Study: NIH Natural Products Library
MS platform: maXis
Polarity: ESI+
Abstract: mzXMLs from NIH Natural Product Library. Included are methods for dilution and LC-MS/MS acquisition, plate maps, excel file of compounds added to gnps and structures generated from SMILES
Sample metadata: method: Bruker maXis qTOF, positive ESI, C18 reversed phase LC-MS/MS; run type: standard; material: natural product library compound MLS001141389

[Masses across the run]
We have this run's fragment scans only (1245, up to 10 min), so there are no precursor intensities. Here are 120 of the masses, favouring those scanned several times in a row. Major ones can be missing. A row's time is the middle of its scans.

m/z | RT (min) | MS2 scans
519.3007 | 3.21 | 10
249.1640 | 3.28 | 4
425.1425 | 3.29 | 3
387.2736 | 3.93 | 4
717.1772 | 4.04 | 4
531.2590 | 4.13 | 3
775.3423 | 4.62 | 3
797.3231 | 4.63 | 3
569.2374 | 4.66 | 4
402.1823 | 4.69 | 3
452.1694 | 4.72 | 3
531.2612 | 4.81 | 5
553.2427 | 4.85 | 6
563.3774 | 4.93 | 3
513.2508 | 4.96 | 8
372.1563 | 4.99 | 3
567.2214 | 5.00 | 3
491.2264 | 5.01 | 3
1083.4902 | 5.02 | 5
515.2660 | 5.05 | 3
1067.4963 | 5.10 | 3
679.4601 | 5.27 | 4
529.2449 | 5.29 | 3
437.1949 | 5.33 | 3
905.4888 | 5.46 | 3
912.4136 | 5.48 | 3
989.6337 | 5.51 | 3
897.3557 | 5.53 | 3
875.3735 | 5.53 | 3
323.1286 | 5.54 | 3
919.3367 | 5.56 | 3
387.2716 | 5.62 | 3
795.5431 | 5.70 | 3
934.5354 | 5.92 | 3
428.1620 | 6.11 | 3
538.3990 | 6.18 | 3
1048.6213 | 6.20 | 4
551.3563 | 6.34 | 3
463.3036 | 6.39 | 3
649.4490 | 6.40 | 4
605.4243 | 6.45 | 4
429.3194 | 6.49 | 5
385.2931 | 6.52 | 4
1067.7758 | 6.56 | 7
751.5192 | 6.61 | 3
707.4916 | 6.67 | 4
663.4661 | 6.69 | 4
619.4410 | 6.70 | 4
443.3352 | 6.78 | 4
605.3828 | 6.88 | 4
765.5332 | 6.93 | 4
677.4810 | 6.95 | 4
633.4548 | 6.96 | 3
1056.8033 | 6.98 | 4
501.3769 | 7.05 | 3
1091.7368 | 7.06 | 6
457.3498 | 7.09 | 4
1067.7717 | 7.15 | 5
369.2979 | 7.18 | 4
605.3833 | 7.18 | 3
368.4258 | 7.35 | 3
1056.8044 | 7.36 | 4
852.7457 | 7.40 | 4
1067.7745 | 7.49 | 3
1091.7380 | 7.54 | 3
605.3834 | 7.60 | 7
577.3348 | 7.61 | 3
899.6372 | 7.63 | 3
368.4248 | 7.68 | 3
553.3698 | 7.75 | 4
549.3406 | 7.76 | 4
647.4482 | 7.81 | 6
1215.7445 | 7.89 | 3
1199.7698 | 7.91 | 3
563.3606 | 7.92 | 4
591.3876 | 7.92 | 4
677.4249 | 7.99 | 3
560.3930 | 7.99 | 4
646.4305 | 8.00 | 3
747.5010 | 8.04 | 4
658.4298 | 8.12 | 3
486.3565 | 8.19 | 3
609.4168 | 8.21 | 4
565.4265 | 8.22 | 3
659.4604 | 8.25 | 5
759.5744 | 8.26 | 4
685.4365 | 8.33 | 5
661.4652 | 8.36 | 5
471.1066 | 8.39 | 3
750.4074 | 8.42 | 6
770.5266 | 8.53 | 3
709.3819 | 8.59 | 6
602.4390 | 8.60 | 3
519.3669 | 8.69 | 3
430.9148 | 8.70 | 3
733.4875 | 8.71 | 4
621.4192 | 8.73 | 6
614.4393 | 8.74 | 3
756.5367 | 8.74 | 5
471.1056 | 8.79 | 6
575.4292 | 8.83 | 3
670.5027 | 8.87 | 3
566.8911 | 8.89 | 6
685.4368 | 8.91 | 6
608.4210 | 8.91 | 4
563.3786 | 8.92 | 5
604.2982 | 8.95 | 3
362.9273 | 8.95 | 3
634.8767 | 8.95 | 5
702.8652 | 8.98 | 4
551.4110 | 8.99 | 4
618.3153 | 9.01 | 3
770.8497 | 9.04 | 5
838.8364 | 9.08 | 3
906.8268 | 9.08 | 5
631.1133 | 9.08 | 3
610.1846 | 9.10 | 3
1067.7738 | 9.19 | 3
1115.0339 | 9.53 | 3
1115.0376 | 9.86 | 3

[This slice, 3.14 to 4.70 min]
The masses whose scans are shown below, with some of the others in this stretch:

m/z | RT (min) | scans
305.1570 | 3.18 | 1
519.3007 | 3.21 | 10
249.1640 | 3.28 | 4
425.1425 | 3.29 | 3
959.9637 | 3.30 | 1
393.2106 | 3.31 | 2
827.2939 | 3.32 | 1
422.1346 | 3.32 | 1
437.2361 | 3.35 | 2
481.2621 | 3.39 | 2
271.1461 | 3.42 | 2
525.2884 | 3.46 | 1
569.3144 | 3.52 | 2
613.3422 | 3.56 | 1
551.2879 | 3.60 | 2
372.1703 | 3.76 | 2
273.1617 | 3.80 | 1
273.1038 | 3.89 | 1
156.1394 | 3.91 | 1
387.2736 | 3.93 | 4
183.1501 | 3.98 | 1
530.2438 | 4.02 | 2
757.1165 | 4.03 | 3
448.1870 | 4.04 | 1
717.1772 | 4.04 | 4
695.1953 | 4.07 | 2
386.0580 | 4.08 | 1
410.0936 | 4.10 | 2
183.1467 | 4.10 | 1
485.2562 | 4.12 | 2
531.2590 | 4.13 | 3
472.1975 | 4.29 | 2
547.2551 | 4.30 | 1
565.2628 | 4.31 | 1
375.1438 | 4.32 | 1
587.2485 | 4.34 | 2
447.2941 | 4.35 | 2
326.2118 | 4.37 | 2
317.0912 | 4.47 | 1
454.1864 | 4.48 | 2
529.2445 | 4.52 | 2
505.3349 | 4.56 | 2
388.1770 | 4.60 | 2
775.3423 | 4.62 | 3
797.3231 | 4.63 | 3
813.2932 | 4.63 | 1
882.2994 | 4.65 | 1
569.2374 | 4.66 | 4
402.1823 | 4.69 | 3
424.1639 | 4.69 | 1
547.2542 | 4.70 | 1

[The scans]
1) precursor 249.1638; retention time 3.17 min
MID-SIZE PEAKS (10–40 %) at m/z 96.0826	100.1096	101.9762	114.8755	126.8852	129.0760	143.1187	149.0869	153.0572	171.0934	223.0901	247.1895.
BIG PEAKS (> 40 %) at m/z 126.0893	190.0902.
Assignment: Best ion formula, uncertain: C11H25N2O2S+. A better scan would help confirm this. Some main peaks are unassigned, so the spectrum may be mixed.

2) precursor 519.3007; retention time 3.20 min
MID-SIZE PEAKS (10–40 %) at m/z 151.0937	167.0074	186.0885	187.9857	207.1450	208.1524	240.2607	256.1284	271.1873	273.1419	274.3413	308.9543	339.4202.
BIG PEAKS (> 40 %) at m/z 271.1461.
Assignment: [2M+Na]+ of C11H24N2O2S, probably 1-(6-methylsulfinylhexyl)-3-propan-2-ylurea, CC(C)NC(=O)NCCCCCC[S+](C)[O-]. Another ion of the same compound would help confirm this. Confidence 0.78.

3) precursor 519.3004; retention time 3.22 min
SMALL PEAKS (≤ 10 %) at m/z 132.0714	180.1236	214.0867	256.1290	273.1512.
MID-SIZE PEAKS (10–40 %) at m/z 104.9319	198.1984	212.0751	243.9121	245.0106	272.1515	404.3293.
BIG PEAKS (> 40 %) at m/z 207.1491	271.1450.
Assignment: Best ion formula, uncertain: C22H48N4NaO4S2+. Another ion of the same compound would help confirm this.

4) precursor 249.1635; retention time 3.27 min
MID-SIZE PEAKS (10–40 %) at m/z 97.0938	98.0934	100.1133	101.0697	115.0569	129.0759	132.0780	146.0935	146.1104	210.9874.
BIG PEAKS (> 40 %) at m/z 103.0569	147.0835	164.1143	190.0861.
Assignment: Comes out with scan 2, and together they fit one molecule, C11H24N2O2S, as [2M+Na]+ there and [M+H]+ here. The ion is then C11H25N2O2S+.

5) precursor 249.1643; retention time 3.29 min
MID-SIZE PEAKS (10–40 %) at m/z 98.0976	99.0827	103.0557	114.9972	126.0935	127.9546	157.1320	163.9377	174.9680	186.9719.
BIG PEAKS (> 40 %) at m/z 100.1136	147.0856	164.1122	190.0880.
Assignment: Elutes with scan 2, and the two masses fit one molecule, C11H24N2O2S, as [2M+Na]+ there and [M+H]+ here. Assigned product ions: 190.0880 C8H16NO2S+, 164.1122 C7H18NOS+, 147.0856 C7H15OS+, 103.0557 C8H7+, 100.1136 C6H14N+, 98.0976 C6H12N+. [M+H]+ of C11H24N2O2S, probably 1-(6-methylsulfinylhexyl)-3-propan-2-ylurea, CC(C)NC(=O)NCCCCCC[S+](C)[O-]. Confidence 0.83.
Candidates for C11H24N2O2S [M+H]+, with the chance of each:
- 1-(6-methylsulfinylhexyl)-3-propan-2-ylurea, CC(C)NC(=O)NCCCCCC[S+](C)[O-] 83%
- none of these 17%

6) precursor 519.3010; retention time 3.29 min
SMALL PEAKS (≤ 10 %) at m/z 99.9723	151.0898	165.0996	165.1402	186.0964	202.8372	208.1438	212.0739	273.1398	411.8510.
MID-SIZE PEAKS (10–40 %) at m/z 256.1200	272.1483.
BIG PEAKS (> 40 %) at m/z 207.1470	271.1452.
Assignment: Best ion formula, uncertain: C22H48N4NaO4S2+. Another ion of the same compound would help confirm this.

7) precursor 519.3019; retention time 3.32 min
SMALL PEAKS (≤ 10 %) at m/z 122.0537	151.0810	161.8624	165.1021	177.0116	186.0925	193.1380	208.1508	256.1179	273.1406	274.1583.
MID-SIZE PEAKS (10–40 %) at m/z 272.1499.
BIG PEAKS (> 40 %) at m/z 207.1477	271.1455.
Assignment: [2M+Na]+ of C11H24N2O2S, probably 1-(6-methylsulfinylhexyl)-3-propan-2-ylurea, CC(C)NC(=O)NCCCCCC[S+](C)[O-]. Another ion of the same compound would help confirm this. Confidence 0.77.

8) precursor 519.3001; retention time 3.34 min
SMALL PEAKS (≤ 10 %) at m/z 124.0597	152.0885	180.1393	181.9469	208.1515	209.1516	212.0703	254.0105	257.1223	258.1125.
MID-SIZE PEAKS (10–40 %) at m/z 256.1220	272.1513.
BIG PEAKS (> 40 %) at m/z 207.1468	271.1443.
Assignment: [2M+Na]+ of C11H24N2O2S, probably 1-(6-methylsulfinylhexyl)-3-propan-2-ylurea, CC(C)NC(=O)NCCCCCC[S+](C)[O-]. Another ion of the same compound would help confirm this. Confidence 0.76.

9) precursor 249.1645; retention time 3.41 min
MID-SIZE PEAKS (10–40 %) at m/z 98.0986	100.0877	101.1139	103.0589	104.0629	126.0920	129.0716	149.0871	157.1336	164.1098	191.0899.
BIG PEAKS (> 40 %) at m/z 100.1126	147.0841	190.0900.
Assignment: This mass peaks at the same time as that of scan 2, and the two masses fit one molecule, C11H24N2O2S, as [2M+Na]+ there and [M+H]+ here. Going by this scan only: Assigned ions: 190.0900 C8H16NO2S+, 147.0841 C7H15OS+, 100.1126 C6H14N+, 98.0986 C6H12N+. C11H24N2O2S, [M+H]+: CC(C)NC(=O)NCCCCCCS(C)=O or an isomer (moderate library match).

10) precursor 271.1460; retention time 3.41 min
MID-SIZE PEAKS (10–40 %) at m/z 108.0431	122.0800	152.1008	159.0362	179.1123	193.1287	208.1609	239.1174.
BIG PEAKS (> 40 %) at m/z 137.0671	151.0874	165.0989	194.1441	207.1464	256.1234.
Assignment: Best ion formula, uncertain: C11H24N2NaO2S+. Another ion of the same compound would help confirm this.

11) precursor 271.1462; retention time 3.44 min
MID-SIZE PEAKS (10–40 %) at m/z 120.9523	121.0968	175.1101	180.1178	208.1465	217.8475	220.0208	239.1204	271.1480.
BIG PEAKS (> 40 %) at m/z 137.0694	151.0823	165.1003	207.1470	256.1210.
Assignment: Best ion formula, uncertain: C11H24N2NaO2S+. Another ion of the same compound would help confirm this. Confidence 0.71.

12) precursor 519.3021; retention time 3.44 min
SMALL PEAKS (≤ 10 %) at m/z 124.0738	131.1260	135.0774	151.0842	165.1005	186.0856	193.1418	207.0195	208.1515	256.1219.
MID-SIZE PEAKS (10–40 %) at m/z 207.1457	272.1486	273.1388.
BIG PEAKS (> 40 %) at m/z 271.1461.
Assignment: [2M+Na]+ of C11H24N2O2S, probably 1-(6-methylsulfinylhexyl)-3-propan-2-ylurea, CC(C)NC(=O)NCCCCCC[S+](C)[O-]. Another ion of the same compound would help confirm this. Confidence 0.76.

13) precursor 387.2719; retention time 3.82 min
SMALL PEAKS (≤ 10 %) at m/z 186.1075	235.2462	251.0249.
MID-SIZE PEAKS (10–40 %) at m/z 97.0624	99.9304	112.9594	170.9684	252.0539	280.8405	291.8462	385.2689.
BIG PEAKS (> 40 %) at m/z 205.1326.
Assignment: The ion is C20H36N4NaO2+. A better scan would help confirm this. Some main peaks are unassigned, so the spectrum may be mixed.

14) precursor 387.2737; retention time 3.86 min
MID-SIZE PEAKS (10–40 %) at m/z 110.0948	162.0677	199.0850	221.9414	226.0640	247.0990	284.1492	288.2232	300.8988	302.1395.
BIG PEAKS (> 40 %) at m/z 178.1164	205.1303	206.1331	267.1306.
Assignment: The ion is C20H36N4NaO2+. A better scan would help confirm this. Confidence 0.95.

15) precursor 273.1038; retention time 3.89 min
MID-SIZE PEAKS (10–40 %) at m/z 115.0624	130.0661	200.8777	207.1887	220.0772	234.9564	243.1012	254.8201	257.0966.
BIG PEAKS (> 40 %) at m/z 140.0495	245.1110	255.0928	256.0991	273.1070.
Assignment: Formula candidates: C15H14FN2O2+, score 0.61. If right, neutral C15H13FN2O2, [M+H]+. If C15H14FN2O2+: assigned product ions: 255.0928 C15H12FN2O+, 245.1110 C14H14FN2O+. Precursor loses H2O to 255.0928, CO to 245.1110.

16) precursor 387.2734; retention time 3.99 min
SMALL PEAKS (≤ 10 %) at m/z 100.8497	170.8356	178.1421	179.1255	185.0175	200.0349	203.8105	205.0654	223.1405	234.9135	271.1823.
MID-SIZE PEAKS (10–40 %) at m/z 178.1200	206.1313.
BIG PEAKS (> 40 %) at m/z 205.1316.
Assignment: The ion is C20H36N4NaO2+. Confidence 0.98.

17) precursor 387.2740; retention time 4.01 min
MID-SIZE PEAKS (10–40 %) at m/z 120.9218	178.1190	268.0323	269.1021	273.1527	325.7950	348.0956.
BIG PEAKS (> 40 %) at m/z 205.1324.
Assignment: The ion is C20H36N4NaO2+. A better scan would help confirm this. Confidence 0.96.

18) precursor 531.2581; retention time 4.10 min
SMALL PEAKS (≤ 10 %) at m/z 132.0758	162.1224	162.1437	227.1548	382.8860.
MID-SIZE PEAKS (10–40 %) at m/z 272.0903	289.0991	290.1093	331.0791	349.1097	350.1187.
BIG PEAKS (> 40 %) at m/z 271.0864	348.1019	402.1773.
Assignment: Fragments: 350.1187 C22H15F3N+, 348.1019 C22H13F3N+, 289.0991 C23H13+, 271.0864 C18H11N2O+. Best formula C33H33F3N2O as [M+H]+; not identified further.

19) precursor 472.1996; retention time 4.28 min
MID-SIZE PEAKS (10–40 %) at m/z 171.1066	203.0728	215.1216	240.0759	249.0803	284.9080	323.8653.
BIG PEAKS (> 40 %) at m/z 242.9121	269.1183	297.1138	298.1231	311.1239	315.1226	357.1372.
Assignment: Best ion formula, uncertain: C29H27N3NaO2+. Another ion of the same compound would help confirm this. Confidence 0.59.

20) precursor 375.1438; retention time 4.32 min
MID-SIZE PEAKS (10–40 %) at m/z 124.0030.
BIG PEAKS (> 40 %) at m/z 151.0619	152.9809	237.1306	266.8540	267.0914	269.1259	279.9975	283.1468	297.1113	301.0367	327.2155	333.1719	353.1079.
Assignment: Fragment formulas: 297.1113 C18H17O4+, 237.1306 C17H17O+, 151.0619 C5H11O5+. Best ion formula, uncertain: C20H23O7+. Some main peaks are unassigned, so the spectrum may be mixed.

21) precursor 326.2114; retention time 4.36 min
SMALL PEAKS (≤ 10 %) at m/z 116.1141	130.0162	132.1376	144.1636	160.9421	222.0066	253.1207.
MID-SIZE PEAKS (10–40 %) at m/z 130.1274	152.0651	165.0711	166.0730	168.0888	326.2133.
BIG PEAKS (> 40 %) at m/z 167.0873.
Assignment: The ion is C21H28NO2+. Confidence 0.93. Likely class: Benzene and substituted derivatives. A better scan would help confirm this.

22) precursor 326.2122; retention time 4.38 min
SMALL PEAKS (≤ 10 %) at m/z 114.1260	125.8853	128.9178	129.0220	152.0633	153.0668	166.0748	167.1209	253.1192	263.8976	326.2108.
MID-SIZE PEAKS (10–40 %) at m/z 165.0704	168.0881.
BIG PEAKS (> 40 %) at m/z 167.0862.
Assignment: Best ion formula, uncertain: C21H28NO2+. A better scan would help confirm this. Confidence 0.88.

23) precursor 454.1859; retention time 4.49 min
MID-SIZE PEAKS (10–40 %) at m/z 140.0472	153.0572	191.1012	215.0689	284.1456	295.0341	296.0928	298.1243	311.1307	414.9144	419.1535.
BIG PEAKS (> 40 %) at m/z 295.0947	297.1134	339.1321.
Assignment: Precursor loses H2O + NH3 to 419.1535.

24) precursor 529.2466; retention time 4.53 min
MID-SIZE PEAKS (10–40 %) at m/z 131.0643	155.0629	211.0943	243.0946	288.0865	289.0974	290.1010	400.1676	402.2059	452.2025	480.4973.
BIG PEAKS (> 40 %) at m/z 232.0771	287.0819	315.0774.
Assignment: Formula candidates: C28H38N2O6P+, score 0.29.

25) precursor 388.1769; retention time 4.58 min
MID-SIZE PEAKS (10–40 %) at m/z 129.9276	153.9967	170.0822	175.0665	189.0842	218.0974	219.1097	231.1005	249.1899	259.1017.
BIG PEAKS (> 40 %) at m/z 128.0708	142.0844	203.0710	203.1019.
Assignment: Fragment formulas: 203.0710 C12H11O3+, 128.0708 C6H10NO2+. Best ion formula, uncertain: C21H26NO6+.

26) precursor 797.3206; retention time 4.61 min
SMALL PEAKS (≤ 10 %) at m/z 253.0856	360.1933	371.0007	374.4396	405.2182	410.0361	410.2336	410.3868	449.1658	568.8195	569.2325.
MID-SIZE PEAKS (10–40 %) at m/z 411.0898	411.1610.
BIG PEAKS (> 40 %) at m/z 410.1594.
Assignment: [2M+Na]+ of C21H25NO6, probably CCCc1cc(=O)oc2cc(C)cc(OCC(=O)N3CCC(C(=O)O)CC3)c12. Another ion of the same compound would help confirm this. Confidence 0.86.

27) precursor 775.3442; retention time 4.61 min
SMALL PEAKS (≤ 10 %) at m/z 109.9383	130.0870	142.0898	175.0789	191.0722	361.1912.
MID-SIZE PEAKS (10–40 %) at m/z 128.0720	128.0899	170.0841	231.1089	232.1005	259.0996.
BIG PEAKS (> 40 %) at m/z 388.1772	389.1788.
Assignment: Elutes with scan 26, and together they fit one molecule, C21H25NO6, as [2M+Na]+ there and [2M+H]+ here. [2M+H]+ of C21H25NO6, probably CCCc1cc(=O)oc2cc(C)cc(OCC(=O)N3CCC(C(=O)O)CC3)c12. Another ion of the same compound would help confirm this. Confidence 0.75.

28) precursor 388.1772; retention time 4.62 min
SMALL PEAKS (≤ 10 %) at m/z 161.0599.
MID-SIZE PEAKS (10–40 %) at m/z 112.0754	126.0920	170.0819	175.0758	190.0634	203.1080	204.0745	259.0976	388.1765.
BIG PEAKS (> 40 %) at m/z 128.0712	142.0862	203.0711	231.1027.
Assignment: Elutes with scan 26, and together they fit one molecule, C21H25NO6, as [2M+Na]+ there and [M+H]+ here. Fragment formulas: 142.0862 C7H12NO2+, 128.0712 C6H10NO2+. Level 2: C21H25NO6 | [M+H]+ | CCCc1cc(=O)oc2cc(C)cc(OCC(=O)N3CCC(C(=O)O)CC3)c12

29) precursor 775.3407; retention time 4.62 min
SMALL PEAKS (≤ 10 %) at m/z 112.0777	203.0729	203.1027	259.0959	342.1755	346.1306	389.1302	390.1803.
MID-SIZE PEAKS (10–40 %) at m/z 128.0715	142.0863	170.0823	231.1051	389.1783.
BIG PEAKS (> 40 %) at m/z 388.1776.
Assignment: Comes out with scan 26, and the two masses fit one molecule, C21H25NO6, as [2M+Na]+ there and [2M+H]+ here. [2M+H]+ of C21H25NO6, probably CCCc1cc(=O)oc2cc(C)cc(OCC(=O)N3CCC(C(=O)O)CC3)c12. Another ion of the same compound would help confirm this. Confidence 0.77.

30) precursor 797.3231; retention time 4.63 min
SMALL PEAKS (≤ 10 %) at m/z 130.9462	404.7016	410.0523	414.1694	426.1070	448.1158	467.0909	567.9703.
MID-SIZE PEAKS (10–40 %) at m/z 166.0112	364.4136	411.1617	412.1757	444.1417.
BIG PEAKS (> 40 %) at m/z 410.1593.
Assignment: [2M+Na]+ of C21H25NO6, probably CCCc1cc(=O)oc2cc(C)cc(OCC(=O)N3CCC(C(=O)O)CC3)c12. Another ion of the same compound would help confirm this. Confidence 0.87.

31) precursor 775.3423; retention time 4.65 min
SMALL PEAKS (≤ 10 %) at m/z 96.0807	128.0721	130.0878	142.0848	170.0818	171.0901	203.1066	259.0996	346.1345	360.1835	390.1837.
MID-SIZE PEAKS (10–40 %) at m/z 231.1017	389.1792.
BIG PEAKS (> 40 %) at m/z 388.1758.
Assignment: Elutes with scan 26, and together they fit one molecule, C21H25NO6, as [2M+Na]+ there and [2M+H]+ here. [2M+H]+ of C21H25NO6, probably CCCc1cc(=O)oc2cc(C)cc(OCC(=O)N3CCC(C(=O)O)CC3)c12. Another ion of the same compound would help confirm this. Confidence 0.81.

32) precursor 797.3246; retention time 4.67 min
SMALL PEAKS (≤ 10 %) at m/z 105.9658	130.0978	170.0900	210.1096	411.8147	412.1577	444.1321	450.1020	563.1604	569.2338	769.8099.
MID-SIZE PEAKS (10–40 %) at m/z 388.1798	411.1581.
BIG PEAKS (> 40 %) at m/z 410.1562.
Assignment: [2M+Na]+ of C21H25NO6, probably CCCc1cc(=O)oc2cc(C)cc(OCC(=O)N3CCC(C(=O)O)CC3)c12. Another ion of the same compound would help confirm this. Confidence 0.85.

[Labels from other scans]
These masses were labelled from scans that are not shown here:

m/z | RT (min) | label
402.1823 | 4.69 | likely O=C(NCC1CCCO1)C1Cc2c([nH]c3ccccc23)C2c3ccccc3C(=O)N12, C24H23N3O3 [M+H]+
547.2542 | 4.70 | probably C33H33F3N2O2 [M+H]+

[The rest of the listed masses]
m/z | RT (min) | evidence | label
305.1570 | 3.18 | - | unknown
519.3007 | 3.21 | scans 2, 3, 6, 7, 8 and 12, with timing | probably [2M+Na]+ of the molecule that gives 249.1640 (likely 1-(6-methylsulfinylhexyl)-3-propan-2-ylurea)
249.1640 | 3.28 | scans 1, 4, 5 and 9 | likely 1-(6-methylsulfinylhexyl)-3-propan-2-ylurea, C11H24N2O2S [M+H]+
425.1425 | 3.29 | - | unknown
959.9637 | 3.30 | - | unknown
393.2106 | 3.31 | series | likely an ethoxylated polymer, in a series with steps of C2H4O
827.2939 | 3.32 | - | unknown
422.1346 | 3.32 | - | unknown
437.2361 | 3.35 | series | likely an ethoxylated polymer, in a series with steps of C2H4O
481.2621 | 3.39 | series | likely an ethoxylated polymer, in a series with steps of C2H4O
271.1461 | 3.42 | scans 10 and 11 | tentatively C11H24N2NaO2S+
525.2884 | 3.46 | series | likely an ethoxylated polymer, in a series with steps of C2H4O
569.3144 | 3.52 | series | likely an ethoxylated polymer, in a series with steps of C2H4O
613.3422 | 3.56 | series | likely an ethoxylated polymer, in a series with steps of C2H4O
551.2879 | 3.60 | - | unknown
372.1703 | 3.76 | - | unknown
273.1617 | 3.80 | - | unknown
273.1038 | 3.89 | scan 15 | unknown
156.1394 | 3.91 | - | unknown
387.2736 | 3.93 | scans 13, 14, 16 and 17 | probably C20H36N4NaO2+ (the spectrum may be mixed)
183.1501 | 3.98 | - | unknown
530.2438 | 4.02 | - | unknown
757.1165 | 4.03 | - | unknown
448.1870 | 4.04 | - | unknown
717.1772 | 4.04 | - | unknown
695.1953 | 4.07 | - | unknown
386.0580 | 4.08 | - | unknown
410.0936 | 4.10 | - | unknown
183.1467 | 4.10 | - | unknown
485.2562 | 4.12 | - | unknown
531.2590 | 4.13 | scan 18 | probably C33H33F3N2O [M+H]+
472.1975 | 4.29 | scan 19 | tentatively C29H27N3NaO2+
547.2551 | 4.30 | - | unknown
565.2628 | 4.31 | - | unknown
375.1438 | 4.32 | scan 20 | tentatively C20H23O7+ (the spectrum may be mixed)
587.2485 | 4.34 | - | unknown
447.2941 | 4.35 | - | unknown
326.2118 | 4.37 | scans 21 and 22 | probably C21H28NO2+
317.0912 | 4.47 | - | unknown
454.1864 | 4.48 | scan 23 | unknown
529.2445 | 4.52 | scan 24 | unknown
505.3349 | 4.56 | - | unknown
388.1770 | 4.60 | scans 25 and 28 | putatively CCCc1cc(=O)oc2cc(C)cc(OCC(=O)N3CCC(C(=O)O)CC3)c12, C21H25NO6 [M+H]+
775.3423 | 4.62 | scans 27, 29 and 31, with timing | probably [2M+H]+ of the molecule that gives 388.1770 (C21H25NO6)
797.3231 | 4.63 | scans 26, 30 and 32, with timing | probably [2M+Na]+ of the molecule that gives 388.1770 (C21H25NO6)
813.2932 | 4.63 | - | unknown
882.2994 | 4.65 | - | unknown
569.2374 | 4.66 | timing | probably [M+Na]+ of the molecule that gives 547.2542 (C33H33F3N2O2)
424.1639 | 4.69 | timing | probably [M+Na]+ of the molecule that gives 402.1823 (C24H23N3O3)

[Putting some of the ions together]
- At 3.28 min, 2 masses probably come from one molecule, likely 1-(6-methylsulfinylhexyl)-3-propan-2-ylurea (C11H24N2O2S): 249.1640 [M+H]+ and 519.3007 [2M+Na]+.
- At 4.60 min, 3 masses probably come from one molecule, putatively CCCc1cc(=O)oc2cc(C)cc(OCC(=O)N3CCC(C(=O)O)CC3)c12 (C21H25NO6): 388.1770 [M+H]+, 775.3423 [2M+H]+ and 797.3231 [2M+Na]+.
- At 4.69 min, 2 masses probably come from one molecule, likely O=C(NCC1CCCO1)C1Cc2c([nH]c3ccccc23)C2c3ccccc3C(=O)N12 (C24H23N3O3): 402.1823 [M+H]+ and 424.1639 [M+Na]+.
- At 4.70 min, 2 masses probably come from one molecule, C33H33F3N2O2: 547.2542 [M+H]+ and 569.2374 [M+Na]+.